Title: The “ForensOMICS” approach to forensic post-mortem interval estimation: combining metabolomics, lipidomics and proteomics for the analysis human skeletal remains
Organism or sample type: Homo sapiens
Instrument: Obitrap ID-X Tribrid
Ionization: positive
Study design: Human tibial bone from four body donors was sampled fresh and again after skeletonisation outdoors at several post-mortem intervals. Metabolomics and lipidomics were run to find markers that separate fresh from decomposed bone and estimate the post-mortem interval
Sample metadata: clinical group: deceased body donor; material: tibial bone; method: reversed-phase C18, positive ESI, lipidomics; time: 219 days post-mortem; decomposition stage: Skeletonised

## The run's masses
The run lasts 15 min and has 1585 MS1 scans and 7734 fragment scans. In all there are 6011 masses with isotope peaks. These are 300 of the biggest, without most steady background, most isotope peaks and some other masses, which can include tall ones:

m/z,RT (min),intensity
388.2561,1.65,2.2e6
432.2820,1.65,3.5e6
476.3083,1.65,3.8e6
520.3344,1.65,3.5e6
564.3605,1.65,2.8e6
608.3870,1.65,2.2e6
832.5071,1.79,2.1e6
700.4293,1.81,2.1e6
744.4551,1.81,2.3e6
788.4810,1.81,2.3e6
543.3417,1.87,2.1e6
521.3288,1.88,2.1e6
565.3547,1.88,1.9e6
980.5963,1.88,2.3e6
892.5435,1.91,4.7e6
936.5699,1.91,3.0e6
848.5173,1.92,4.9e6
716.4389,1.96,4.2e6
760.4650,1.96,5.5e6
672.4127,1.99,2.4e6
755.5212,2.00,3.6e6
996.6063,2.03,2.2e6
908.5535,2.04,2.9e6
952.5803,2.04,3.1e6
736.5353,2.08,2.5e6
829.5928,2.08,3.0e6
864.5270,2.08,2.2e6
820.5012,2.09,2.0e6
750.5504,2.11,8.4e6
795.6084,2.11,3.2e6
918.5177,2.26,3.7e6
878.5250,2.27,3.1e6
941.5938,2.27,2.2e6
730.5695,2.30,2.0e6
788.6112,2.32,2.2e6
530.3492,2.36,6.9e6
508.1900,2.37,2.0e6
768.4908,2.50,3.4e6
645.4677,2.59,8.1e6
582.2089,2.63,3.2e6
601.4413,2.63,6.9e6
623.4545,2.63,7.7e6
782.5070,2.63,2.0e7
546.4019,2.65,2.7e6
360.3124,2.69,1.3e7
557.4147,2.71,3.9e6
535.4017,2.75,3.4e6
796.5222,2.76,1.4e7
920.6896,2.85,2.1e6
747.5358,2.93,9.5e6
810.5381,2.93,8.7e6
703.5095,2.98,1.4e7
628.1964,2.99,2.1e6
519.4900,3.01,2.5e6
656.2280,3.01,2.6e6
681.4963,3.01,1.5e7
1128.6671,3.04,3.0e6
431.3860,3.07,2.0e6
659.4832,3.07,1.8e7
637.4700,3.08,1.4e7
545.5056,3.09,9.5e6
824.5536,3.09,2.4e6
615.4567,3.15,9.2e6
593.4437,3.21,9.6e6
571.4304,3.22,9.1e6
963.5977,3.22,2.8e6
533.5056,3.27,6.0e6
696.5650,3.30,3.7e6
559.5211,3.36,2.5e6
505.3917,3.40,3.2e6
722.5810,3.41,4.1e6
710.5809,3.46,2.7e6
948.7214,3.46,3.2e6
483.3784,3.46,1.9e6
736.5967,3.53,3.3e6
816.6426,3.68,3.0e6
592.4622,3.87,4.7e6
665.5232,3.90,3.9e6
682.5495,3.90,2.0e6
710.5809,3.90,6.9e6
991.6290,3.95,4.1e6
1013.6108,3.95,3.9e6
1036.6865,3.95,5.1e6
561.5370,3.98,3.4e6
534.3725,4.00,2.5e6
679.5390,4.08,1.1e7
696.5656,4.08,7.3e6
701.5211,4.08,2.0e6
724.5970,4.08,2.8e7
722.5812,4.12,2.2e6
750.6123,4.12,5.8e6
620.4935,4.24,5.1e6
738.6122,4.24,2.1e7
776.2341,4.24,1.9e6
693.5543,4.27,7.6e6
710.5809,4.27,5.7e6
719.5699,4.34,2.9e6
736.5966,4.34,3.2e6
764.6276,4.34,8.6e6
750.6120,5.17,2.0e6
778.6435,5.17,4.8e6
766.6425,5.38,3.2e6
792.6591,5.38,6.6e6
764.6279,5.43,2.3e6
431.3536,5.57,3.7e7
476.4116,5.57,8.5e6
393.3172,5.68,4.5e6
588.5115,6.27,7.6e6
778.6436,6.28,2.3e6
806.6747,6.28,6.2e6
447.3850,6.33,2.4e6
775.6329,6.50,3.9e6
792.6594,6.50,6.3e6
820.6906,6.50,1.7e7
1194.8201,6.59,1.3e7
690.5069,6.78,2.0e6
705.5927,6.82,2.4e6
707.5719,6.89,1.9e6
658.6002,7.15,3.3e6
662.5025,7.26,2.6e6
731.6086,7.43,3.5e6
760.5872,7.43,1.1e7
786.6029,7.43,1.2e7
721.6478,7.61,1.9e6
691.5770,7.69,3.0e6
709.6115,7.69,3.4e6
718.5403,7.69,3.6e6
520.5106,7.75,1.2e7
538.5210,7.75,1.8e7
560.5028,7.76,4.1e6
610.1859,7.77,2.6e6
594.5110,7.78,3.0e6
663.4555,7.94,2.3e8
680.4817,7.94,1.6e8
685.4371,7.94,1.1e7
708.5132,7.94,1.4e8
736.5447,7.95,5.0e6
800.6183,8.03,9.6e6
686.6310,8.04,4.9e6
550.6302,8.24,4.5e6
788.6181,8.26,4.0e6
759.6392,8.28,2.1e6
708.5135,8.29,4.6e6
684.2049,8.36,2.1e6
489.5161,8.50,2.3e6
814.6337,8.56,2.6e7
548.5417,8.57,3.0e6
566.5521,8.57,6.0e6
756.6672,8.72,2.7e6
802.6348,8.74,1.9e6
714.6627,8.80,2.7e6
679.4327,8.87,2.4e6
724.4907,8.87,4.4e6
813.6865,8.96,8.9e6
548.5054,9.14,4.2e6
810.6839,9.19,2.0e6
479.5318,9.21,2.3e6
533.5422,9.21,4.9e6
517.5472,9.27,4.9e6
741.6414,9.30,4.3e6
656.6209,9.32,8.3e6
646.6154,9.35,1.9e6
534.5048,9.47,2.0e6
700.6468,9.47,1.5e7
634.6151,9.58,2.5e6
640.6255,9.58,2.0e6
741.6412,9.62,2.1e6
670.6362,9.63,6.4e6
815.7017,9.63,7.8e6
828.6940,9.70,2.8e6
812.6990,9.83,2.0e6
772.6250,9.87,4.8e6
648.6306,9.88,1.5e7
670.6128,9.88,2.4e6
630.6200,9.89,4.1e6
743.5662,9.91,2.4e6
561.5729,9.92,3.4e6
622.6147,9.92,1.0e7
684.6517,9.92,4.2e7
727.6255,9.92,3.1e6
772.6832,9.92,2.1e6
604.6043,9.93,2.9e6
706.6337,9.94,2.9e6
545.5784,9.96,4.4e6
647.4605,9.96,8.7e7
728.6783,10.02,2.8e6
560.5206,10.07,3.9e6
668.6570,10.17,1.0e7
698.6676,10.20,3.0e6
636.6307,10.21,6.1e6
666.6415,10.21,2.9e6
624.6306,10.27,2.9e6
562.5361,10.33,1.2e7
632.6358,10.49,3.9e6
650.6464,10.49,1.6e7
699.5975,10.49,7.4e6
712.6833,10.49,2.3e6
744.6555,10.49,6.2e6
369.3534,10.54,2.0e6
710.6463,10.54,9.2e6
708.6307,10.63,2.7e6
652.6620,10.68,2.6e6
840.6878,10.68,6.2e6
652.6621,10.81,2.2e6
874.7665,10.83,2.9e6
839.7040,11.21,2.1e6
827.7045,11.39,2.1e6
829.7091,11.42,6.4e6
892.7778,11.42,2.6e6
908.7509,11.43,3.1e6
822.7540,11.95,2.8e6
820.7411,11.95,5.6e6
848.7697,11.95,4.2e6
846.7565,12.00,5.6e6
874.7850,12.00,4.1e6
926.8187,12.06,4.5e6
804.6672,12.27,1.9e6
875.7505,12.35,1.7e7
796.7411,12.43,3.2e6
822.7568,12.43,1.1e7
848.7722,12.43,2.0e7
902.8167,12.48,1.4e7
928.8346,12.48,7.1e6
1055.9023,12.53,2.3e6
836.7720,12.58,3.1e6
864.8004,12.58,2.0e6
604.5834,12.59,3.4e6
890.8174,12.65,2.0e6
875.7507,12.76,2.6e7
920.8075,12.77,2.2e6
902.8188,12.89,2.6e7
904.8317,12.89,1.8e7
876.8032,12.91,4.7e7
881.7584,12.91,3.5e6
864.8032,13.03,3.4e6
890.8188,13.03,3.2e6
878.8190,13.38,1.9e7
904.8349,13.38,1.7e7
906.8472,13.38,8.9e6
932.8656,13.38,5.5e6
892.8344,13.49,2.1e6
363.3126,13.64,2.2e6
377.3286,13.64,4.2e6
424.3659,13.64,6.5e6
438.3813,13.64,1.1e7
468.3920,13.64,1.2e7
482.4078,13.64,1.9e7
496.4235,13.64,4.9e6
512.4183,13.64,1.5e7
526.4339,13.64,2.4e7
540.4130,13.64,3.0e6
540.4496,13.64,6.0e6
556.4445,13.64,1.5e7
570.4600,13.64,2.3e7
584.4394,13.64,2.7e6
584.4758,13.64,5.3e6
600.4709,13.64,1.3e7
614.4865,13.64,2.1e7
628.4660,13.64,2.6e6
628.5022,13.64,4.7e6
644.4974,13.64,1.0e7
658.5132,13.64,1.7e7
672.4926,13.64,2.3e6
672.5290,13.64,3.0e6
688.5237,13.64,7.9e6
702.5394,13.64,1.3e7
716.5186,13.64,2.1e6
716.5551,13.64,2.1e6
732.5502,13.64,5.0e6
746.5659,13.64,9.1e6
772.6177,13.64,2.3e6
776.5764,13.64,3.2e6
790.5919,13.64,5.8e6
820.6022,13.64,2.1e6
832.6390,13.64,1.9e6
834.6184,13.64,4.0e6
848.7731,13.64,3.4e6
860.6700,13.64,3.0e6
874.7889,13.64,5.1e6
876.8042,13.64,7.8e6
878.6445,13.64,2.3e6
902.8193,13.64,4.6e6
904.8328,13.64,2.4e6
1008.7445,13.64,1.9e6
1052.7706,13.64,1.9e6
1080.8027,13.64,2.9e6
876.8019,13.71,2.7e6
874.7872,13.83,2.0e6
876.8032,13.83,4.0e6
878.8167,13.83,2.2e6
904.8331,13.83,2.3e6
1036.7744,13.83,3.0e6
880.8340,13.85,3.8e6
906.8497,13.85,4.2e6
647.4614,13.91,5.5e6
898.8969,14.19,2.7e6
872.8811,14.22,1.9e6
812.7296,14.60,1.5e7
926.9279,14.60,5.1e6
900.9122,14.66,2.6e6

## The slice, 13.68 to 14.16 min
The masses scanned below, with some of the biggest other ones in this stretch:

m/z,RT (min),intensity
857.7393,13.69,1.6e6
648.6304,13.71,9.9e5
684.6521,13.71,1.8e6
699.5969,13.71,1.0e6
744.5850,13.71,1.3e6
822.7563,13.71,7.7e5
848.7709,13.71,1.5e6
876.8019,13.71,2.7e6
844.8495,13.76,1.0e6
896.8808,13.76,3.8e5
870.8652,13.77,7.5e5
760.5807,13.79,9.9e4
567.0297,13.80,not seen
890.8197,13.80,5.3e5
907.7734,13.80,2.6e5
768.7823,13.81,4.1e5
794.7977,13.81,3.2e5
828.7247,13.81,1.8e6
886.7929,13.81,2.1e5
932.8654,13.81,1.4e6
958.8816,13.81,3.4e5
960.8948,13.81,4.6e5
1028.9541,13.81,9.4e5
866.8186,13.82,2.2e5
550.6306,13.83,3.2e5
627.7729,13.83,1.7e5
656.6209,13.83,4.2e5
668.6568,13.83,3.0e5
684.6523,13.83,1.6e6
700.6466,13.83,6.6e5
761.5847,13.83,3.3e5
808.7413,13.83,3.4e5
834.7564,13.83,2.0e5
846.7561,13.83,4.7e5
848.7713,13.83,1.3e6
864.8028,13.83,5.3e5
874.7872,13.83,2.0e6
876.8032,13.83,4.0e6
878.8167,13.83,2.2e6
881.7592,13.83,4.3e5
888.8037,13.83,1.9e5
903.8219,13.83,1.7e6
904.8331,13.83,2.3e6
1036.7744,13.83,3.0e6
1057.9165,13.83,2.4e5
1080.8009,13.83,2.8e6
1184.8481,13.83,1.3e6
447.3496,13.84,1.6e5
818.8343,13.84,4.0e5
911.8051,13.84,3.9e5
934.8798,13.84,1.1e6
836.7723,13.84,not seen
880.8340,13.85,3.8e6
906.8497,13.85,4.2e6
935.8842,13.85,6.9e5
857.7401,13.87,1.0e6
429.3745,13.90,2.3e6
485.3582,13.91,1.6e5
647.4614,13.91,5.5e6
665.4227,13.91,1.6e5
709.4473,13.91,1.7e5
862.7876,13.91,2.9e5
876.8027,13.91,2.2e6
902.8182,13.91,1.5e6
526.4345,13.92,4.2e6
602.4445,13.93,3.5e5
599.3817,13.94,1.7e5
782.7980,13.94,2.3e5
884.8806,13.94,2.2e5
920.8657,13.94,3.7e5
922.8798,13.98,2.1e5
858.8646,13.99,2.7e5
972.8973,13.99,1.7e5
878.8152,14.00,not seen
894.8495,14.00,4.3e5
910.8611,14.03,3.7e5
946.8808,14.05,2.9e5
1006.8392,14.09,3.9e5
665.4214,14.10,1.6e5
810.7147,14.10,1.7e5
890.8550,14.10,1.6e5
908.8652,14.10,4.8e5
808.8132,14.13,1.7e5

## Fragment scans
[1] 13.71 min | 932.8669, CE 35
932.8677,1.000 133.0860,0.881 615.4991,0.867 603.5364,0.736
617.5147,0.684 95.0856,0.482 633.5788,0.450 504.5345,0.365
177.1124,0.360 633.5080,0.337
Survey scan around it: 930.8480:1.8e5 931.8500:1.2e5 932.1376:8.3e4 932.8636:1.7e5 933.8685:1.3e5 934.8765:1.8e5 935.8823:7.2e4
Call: triacylglycerol; TG 56:2; C59H110O6; [M+NH4]+.
Peak assignments:
932.8677 precursor
603.5364 C39H71O4+
95.0856 C7H11+

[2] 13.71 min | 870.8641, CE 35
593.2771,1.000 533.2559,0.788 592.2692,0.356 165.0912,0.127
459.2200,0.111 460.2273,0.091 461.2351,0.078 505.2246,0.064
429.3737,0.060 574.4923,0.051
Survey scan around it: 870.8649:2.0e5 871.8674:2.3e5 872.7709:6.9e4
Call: The ion is C58H112NO3+. This scan alone may not settle the call. Much of the strong signal is not assigned to this ion.

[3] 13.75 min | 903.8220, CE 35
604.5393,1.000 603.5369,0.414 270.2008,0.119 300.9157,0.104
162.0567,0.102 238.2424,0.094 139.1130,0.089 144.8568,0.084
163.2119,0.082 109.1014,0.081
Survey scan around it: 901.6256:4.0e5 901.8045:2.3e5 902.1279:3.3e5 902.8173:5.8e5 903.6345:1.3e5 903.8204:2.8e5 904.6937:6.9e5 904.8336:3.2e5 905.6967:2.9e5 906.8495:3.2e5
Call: The ion is C57H108NO6+. The selected precursor is its M+1 isotope peak.

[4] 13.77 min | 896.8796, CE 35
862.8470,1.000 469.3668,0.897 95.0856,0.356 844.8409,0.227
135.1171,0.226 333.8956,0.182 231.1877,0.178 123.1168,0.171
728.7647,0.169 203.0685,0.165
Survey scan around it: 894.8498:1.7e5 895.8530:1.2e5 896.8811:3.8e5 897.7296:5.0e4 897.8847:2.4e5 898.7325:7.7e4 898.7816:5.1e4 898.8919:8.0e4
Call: Fragments with one fitting formula: 135.1171 C10H15+, 123.1168 C9H15+, 95.0856 C7H11+.

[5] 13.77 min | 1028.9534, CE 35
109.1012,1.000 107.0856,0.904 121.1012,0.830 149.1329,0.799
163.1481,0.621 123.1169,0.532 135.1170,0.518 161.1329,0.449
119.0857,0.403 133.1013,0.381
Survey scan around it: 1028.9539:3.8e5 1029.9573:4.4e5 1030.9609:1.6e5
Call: Fragments with one fitting formula: 163.1481 C12H19+, 161.1329 C12H17+, 149.1329 C11H17+, 135.1170 C10H15+, 123.1169 C9H15+, 121.1012 C9H13+, 119.0857 C9H11+, 109.1012 C8H13+, 107.0856 C8H11+.

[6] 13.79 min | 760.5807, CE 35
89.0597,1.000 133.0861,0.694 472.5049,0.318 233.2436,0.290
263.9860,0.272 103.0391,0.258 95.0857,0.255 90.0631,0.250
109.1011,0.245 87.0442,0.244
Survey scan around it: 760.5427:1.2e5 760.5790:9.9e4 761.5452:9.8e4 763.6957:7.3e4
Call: Tentative composition C38H82NO13+. The spectrum may be mixed.
Peak assignments:
109.1011 C8H13+
103.0391 C4H7O3+
95.0857 C7H11+
89.0597 C4H9O2+
87.0442 C4H7O2+

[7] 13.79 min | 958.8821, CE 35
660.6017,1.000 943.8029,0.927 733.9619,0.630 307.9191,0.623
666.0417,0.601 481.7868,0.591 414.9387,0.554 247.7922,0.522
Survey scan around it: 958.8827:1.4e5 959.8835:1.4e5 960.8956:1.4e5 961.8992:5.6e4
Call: Tentative composition C61H116NO6+. Much of the strong signal is not assigned to this ion.

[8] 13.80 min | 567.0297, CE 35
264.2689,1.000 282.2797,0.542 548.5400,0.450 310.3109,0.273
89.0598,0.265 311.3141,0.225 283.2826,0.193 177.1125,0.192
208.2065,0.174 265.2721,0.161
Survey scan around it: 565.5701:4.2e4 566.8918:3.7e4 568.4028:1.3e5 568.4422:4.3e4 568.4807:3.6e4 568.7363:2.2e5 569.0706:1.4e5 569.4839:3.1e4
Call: Fragments with one fitting formula: 89.0598 C4H9O2+. Often a marker: 89.0598 (polyethylene glycol unit); isomers are possible.

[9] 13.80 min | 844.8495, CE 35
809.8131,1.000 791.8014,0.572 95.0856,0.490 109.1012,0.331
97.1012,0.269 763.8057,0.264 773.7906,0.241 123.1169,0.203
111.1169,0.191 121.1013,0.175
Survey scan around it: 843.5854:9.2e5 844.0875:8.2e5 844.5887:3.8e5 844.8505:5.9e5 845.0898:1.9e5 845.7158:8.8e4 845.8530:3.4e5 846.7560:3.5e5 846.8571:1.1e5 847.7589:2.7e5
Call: Likely formula C56H106O3 ([M+NH4]+, ion C56H110NO3+).
Candidates for C56H106O3 [M+NH4]+, with the chance of each:
C=C1C(=O)OC(C)(CCCCCCCCCCCCCCCCCCCCCCCCCCCCCCCCCCCCCCC=CCCCCCCCCCC)C1O (in silico): 15%
not listed: 85%
Peak assignments:
809.8131 C56H105O2+ (loss of H2O + NH3)
791.8014 C56H103O+ (loss of 2 H2O + NH3)
773.7906 C56H101+
763.8057 C55H103+
123.1169 C9H15+
121.1013 C9H13+
111.1169 C8H15+
109.1012 C8H13+
97.1012 C7H13+
95.0856 C7H11+

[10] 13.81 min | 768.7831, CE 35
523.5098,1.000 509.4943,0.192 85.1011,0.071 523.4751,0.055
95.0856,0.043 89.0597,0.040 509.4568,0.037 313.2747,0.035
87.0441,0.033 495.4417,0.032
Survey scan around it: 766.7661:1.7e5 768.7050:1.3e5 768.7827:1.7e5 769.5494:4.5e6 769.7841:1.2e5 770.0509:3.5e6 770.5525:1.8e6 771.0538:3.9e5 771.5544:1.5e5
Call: Tentative composition C49H102NO4+. Much of the strong signal is not assigned to this ion.

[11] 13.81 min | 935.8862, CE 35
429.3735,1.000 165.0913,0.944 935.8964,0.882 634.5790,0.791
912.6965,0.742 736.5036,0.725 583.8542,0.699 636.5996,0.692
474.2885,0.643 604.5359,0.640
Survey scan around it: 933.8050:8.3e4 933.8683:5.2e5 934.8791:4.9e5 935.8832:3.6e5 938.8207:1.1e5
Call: Tentative composition C59H116NO6+. The selected precursor is its M+1 isotope peak.

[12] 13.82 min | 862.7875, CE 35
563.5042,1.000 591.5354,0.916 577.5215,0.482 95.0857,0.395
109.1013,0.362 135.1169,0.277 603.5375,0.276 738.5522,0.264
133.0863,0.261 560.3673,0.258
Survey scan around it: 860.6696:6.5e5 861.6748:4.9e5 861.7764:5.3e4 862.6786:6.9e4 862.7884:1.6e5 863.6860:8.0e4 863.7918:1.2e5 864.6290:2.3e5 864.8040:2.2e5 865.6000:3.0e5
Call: The ion is C54H104NO6+. Likely class: Glycerolipids.
Peak assignments:
603.5375 C39H71O4+
591.5354 C38H71O4+
577.5215 C37H69O4+
563.5042 C36H67O4+
135.1169 C10H15+
109.1013 C8H13+
95.0857 C7H11+

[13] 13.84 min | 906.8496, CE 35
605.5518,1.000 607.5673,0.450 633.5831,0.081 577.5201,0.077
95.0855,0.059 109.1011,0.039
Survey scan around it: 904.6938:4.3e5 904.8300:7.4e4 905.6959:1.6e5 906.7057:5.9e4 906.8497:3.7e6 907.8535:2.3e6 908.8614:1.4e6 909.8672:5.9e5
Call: Level 3: TG 54:1 | C57H108O6 | [M+NH4]+.
Peak assignments:
633.5831 C41H77O4+
607.5673 C39H75O4+
605.5518 C39H73O4+
577.5201 C37H69O4+
95.0855 C7H11+

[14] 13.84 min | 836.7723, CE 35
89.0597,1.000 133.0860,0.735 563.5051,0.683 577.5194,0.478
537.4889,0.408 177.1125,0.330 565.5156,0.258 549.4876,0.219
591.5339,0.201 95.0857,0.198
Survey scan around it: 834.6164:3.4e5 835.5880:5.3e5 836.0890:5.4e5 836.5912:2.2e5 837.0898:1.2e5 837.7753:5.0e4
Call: The ion is C52H102NO6+. Likely class: Glycerolipids.
Peak assignments:
591.5339 C38H71O4+
577.5194 C37H69O4+
563.5051 C36H67O4+
549.4876 C35H65O4+
537.4889 C34H65O4+
95.0857 C7H11+

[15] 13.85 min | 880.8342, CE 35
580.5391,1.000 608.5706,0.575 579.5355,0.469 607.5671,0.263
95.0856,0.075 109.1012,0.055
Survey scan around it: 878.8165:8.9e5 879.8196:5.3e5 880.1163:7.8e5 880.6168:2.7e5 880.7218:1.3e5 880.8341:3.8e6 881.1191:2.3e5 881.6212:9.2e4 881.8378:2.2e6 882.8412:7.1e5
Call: [M+NH4]+ of TG 52:0, C55H106O6 (rule-based lipid annotation).
Peak assignments:
607.5671 C39H75O4+
579.5355 C37H71O4+
109.1012 C8H13+
95.0856 C7H11+

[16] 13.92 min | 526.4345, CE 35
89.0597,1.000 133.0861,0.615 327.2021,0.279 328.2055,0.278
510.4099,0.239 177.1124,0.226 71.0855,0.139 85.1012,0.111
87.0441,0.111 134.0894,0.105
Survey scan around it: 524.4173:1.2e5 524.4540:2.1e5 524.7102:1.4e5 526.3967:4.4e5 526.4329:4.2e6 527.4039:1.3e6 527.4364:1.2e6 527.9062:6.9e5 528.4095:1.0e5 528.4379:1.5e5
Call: Likely formula C27H56O8 ([M+NH4]+, ion C27H60NO8+).
Candidates for C27H56O8 [M+NH4]+, with the chance of each:
CCCCCCCCCCCCCOCCOCCOCCOCCOCCOCCOCCO: 12%
CCCCCCCCCCCC(C)OCCOCCOCCOCCOCCOCCOCCO (in silico): 6%
not listed: 82%
Peak assignments:
327.2021 C14H31O8+
87.0441 C4H7O2+
85.1012 C6H13+
71.0855 C5H11+

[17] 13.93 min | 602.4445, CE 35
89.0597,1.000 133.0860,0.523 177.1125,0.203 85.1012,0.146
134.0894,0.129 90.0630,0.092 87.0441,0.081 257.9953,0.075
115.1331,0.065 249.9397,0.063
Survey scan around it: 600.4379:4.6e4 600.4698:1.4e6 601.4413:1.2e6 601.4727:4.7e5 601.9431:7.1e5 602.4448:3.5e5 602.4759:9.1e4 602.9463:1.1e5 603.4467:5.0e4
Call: Fragments with one fitting formula: 89.0597 C4H9O2+, 87.0441 C4H7O2+, 85.1012 C6H13+. Often a marker: 89.0597 (polyethylene glycol unit); isomers are possible. The spectrum may be mixed.

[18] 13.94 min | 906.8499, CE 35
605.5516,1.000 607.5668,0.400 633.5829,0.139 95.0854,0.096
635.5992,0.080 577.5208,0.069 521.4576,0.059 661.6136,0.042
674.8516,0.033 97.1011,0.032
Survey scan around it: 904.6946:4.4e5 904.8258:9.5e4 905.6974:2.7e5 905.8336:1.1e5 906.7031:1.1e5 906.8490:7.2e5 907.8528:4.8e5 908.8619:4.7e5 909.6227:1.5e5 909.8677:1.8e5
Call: [M+NH4]+ of TG 54:1, C57H108O6 (rule-based lipid annotation).
Peak assignments:
661.6136 C43H81O4+
635.5992 C41H79O4+
633.5829 C41H77O4+
607.5668 C39H75O4+
605.5516 C39H73O4+
577.5208 C37H69O4+
521.4576 C33H61O4+
95.0854 C7H11+

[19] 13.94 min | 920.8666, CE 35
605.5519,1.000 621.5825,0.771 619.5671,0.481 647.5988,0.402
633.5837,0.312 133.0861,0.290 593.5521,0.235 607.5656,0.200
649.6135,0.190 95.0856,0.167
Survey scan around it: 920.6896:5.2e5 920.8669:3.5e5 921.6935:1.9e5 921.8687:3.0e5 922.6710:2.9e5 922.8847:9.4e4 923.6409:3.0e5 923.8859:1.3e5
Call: Likely formula C58H110O6 ([M+NH4]+, ion C58H114NO6+).
Peak assignments:
649.6135 C42H81O4+
647.5988 C42H79O4+
633.5837 C41H77O4+
621.5825 C40H77O4+
619.5671 C40H75O4+
607.5656 C39H75O4+
605.5519 C39H73O4+
593.5521 C38H73O4+
95.0856 C7H11+

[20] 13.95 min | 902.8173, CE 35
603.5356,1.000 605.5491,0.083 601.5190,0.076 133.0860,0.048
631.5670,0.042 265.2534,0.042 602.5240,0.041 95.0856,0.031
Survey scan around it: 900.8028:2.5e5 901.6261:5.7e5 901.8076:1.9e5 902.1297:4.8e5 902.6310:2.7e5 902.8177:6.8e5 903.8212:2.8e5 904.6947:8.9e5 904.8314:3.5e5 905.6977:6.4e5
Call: triacylglycerol; TG 54:3; C57H104O6; [M+NH4]+. Sum composition; the individual chains are not resolved.
Peak assignments:
631.5670 C41H75O4+
605.5491 C39H73O4+
603.5356 C39H71O4+
601.5190 C39H69O4+
265.2534 C18H33O+

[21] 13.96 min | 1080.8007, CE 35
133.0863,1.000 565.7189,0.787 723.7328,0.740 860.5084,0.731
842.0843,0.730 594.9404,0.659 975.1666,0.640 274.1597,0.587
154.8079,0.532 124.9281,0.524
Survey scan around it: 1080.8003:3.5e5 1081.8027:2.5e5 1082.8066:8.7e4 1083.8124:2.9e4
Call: Tentative composition C54H114NO19+. This scan alone may not settle the call. Much of the strong signal is not assigned to this ion.

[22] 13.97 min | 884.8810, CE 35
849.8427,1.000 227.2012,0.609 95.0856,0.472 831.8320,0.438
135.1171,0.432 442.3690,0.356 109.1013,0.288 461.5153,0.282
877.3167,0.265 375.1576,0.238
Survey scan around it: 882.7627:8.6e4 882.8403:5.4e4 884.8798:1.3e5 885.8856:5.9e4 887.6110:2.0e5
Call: Mass differences fit H2O + NH3 to 849.8427. Fragments with one fitting formula: 135.1171 C10H15+, 109.1013 C8H13+, 95.0856 C7H11+.

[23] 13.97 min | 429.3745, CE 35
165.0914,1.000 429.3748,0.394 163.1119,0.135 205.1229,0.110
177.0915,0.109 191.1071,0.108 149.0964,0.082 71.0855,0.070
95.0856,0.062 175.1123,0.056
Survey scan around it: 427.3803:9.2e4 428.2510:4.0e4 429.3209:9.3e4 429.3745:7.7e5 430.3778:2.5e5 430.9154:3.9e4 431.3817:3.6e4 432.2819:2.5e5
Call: The ion is C29H49O2+. Likely class: Prenol lipids.
Candidates for C29H48O2 [M+H]+, with the chance of each:
Cc1c(C)c2c(c(C)c1O)CCC(C)(C=CCC(C)CCCC(C)CCCC(C)C)O2: 26%
not listed: 74%
Peak assignments:
429.3748 precursor
205.1229 C13H17O2+
191.1071 C12H15O2+
177.0915 C11H13O2+
175.1123 C12H15O+
165.0914 C10H13O2+
163.1119 C11H15O+
149.0964 C10H13O+
95.0856 C7H11+
71.0855 C5H11+

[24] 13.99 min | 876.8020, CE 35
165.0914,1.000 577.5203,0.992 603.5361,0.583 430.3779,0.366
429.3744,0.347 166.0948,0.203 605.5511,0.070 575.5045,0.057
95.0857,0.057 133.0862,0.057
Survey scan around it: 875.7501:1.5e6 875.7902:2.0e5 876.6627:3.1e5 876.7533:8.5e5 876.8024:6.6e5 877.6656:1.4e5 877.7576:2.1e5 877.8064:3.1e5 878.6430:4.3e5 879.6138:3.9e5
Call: Likely formula C55H102O6 ([M+NH4]+, ion C55H106NO6+).
Peak assignments:
605.5511 C39H73O4+
603.5361 C39H71O4+
577.5203 C37H69O4+
575.5045 C37H67O4+
429.3744 C29H49O2+
165.0914 C10H13O2+
95.0857 C7H11+

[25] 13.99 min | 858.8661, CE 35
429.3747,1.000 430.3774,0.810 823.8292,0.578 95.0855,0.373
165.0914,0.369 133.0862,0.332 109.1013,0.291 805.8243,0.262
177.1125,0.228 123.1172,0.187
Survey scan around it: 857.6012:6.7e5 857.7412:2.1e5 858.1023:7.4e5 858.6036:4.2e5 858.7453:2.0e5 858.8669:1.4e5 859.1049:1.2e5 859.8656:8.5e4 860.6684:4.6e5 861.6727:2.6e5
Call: Tentative composition C57H112NO3+. The spectrum may be mixed.
Peak assignments:
823.8292 C57H107O2+ (loss of H2O + NH3)
429.3747 C29H49O2+
165.0914 C10H13O2+
123.1172 C9H15+
109.1013 C8H13+
95.0855 C7H11+

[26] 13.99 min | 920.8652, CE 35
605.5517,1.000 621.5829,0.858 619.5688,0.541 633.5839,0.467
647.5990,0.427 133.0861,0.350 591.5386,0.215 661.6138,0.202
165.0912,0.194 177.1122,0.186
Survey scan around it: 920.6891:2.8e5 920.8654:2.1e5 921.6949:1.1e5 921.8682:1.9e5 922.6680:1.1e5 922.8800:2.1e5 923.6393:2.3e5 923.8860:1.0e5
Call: Likely formula C58H110O6 ([M+NH4]+, ion C58H114NO6+).
Peak assignments:
661.6138 C43H81O4+
647.5990 C42H79O4+
633.5839 C41H77O4+
621.5829 C40H77O4+
619.5688 C40H75O4+
605.5517 C39H73O4+
165.0912 C10H13O2+

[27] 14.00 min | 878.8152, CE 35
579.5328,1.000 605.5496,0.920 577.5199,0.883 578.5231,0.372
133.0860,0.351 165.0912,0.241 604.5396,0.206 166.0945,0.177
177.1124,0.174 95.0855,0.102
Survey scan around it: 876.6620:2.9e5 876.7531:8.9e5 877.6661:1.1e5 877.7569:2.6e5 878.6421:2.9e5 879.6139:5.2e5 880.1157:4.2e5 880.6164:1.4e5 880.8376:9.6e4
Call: triacylglycerol; TG 52:1; C55H104O6; [M+NH4]+.
Peak assignments:
605.5496 C39H73O4+
577.5199 C37H69O4+
165.0912 C10H13O2+
95.0855 C7H11+

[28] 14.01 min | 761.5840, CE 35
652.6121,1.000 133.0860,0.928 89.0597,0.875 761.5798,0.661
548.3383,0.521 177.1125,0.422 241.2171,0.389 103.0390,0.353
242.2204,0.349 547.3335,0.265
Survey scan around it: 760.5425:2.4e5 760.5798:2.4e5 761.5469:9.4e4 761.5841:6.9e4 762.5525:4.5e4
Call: Fragments with one fitting formula: 103.0390 C4H7O3+, 89.0597 C4H9O2+. Often a marker: 89.0597 (polyethylene glycol unit); isomers are possible. The spectrum may be mixed.

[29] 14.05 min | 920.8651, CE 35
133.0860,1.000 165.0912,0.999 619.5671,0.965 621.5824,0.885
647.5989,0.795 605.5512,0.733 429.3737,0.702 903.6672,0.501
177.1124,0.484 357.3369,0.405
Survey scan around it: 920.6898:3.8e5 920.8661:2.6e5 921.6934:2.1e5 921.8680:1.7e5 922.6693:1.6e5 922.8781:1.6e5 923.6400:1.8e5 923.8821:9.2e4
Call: Tentative composition C58H114NO6+.
Peak assignments:
647.5989 C42H79O4+
621.5824 C40H77O4+
619.5671 C40H75O4+
605.5512 C39H73O4+
429.3737 C29H49O2+
357.3369 C22H45O3+
165.0912 C10H13O2+

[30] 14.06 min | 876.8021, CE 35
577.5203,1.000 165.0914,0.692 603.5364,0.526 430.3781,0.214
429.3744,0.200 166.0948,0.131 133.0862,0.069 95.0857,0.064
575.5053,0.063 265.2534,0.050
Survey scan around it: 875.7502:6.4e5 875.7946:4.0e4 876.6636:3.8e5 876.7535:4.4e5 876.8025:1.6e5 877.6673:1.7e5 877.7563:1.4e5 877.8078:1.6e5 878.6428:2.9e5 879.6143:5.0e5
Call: Likely formula C55H102O6 ([M+NH4]+, ion C55H106NO6+). Likely class: Glycerolipids.
Peak assignments:
603.5364 C39H71O4+
577.5203 C37H69O4+
575.5053 C37H67O4+
429.3744 C29H49O2+
265.2534 C18H33O+
165.0914 C10H13O2+
95.0857 C7H11+

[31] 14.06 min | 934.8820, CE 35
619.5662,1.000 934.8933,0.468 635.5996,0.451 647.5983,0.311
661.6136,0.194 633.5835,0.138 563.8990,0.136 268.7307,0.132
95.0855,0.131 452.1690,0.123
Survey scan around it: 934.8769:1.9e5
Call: triacylglycerol; TG 56:1; C59H112O6; [M+NH4]+.
Peak assignments:
661.6136 C43H81O4+
647.5983 C42H79O4+
635.5996 C41H79O4+
633.5835 C41H77O4+
619.5662 C40H75O4+
95.0855 C7H11+

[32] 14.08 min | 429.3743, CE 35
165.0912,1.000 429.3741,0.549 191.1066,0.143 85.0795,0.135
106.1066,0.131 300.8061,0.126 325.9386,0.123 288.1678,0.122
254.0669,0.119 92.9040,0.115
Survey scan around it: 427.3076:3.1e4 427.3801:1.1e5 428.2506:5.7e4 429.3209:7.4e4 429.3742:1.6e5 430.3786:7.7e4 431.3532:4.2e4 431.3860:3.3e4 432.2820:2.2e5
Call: Tentative composition C29H49O2+. This scan alone may not settle the call.
Peak assignments:
429.3741 precursor
191.1066 C12H15O2+
165.0912 C10H13O2+

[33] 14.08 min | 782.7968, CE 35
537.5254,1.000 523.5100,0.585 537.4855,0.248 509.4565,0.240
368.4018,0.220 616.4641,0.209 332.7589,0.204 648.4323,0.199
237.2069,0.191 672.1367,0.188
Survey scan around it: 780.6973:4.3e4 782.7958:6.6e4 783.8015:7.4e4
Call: Not annotated.

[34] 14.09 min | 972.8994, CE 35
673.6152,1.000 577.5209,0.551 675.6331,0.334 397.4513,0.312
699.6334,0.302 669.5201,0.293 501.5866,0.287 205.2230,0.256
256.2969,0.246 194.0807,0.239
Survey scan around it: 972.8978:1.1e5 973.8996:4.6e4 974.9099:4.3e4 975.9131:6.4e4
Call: The ion is C62H118NO6+.

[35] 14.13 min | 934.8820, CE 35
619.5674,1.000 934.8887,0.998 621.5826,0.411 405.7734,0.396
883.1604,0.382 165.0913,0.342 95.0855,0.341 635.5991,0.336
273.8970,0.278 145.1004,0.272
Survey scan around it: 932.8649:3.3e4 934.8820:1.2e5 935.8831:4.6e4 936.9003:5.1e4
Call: Level 3: TG 56:1 | C59H112O6 | [M+NH4]+.
Peak assignments:
934.8887 precursor
635.5991 C41H79O4+
621.5826 C40H77O4+
619.5674 C40H75O4+
165.0913 C10H13O2+
145.1004 C11H13+
95.0855 C7H11+

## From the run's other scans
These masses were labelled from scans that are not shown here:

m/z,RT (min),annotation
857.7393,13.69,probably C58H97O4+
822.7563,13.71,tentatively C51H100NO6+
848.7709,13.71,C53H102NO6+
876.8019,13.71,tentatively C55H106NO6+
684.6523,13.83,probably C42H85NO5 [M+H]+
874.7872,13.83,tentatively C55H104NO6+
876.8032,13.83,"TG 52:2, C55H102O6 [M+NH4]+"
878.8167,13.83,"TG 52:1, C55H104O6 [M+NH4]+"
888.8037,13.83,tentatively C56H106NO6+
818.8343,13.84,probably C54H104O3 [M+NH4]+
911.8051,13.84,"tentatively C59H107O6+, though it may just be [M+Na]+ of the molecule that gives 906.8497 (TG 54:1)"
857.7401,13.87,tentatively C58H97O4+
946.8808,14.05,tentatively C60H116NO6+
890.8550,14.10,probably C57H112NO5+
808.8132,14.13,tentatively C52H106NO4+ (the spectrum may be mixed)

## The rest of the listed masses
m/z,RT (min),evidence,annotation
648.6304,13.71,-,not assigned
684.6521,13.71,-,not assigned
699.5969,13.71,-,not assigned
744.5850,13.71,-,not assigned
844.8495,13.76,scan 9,probably C56H106O3 [M+NH4]+
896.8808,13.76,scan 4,not assigned
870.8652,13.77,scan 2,probably C58H112NO3+ (the spectrum may be mixed)
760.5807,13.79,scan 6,tentatively C38H82NO13+ (the spectrum may be mixed)
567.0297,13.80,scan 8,not assigned
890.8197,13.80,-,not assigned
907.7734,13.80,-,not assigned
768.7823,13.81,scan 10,tentatively C49H102NO4+ (the spectrum may be mixed)
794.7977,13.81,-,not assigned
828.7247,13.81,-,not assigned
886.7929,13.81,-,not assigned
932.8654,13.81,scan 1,"TG 56:2, C59H110O6 [M+NH4]+"
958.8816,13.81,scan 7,tentatively C61H116NO6+ (the spectrum may be mixed)
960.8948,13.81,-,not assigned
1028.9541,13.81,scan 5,not assigned
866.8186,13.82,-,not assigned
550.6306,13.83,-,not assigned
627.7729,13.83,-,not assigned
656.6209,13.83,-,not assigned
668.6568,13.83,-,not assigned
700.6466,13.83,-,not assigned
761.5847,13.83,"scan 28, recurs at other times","not assigned (perhaps background, or a peak's tail)"
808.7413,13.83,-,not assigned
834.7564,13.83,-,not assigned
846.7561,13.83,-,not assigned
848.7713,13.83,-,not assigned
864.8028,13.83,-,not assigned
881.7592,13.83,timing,probably [M+Na]+ of the molecule that gives 876.8032 (TG 52:2)
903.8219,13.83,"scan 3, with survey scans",probably an isotope peak of 902.8186
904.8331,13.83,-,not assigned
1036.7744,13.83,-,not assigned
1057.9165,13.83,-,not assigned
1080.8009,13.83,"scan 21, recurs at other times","tentatively C54H114NO19+ (the spectrum may be mixed) (perhaps background, or a peak's tail)"
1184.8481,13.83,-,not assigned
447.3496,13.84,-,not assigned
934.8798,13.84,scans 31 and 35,"TG 56:1, C59H112O6 [M+NH4]+"
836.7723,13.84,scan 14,"C52H102NO6+ (not in the survey scan, so doubtful)"
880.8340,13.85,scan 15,"TG 52:0, C55H106O6 [M+NH4]+"
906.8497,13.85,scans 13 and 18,"TG 54:1, C57H108O6 [M+NH4]+"
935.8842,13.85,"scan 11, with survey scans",probably an isotope peak of 934.8798
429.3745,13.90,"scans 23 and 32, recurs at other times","C29H49O2+ (perhaps background, or a peak's tail)"
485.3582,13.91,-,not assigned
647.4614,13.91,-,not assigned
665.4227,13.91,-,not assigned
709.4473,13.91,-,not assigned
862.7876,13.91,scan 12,C54H104NO6+
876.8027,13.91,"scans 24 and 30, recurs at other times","probably C55H102O6 [M+NH4]+ (perhaps background, or a peak's tail)"
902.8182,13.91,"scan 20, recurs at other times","TG 54:3, C57H104O6 [M+NH4]+ (perhaps background, or a peak's tail)"
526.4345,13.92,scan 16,probably C27H56O8 [M+NH4]+
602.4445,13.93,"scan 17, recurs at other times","not assigned (perhaps background, or a peak's tail)"
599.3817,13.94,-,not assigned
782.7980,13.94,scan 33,not assigned
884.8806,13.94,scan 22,not assigned
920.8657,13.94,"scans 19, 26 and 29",probably C58H110O6 [M+NH4]+
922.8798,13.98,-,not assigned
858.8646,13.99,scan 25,tentatively C57H112NO3+ (the spectrum may be mixed)
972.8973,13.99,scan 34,probably C62H118NO6+
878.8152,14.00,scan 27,"TG 52:1, C55H104O6 [M+NH4]+ (not in the survey scan, so doubtful)"
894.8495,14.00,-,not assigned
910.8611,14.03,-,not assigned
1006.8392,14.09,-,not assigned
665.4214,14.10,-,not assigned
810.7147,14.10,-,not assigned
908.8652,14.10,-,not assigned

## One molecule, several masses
- At 13.83 min, 2 masses probably come from one molecule, TG 52:2 (C55H102O6): 876.8032 [M+NH4]+ and 881.7592 [M+Na]+.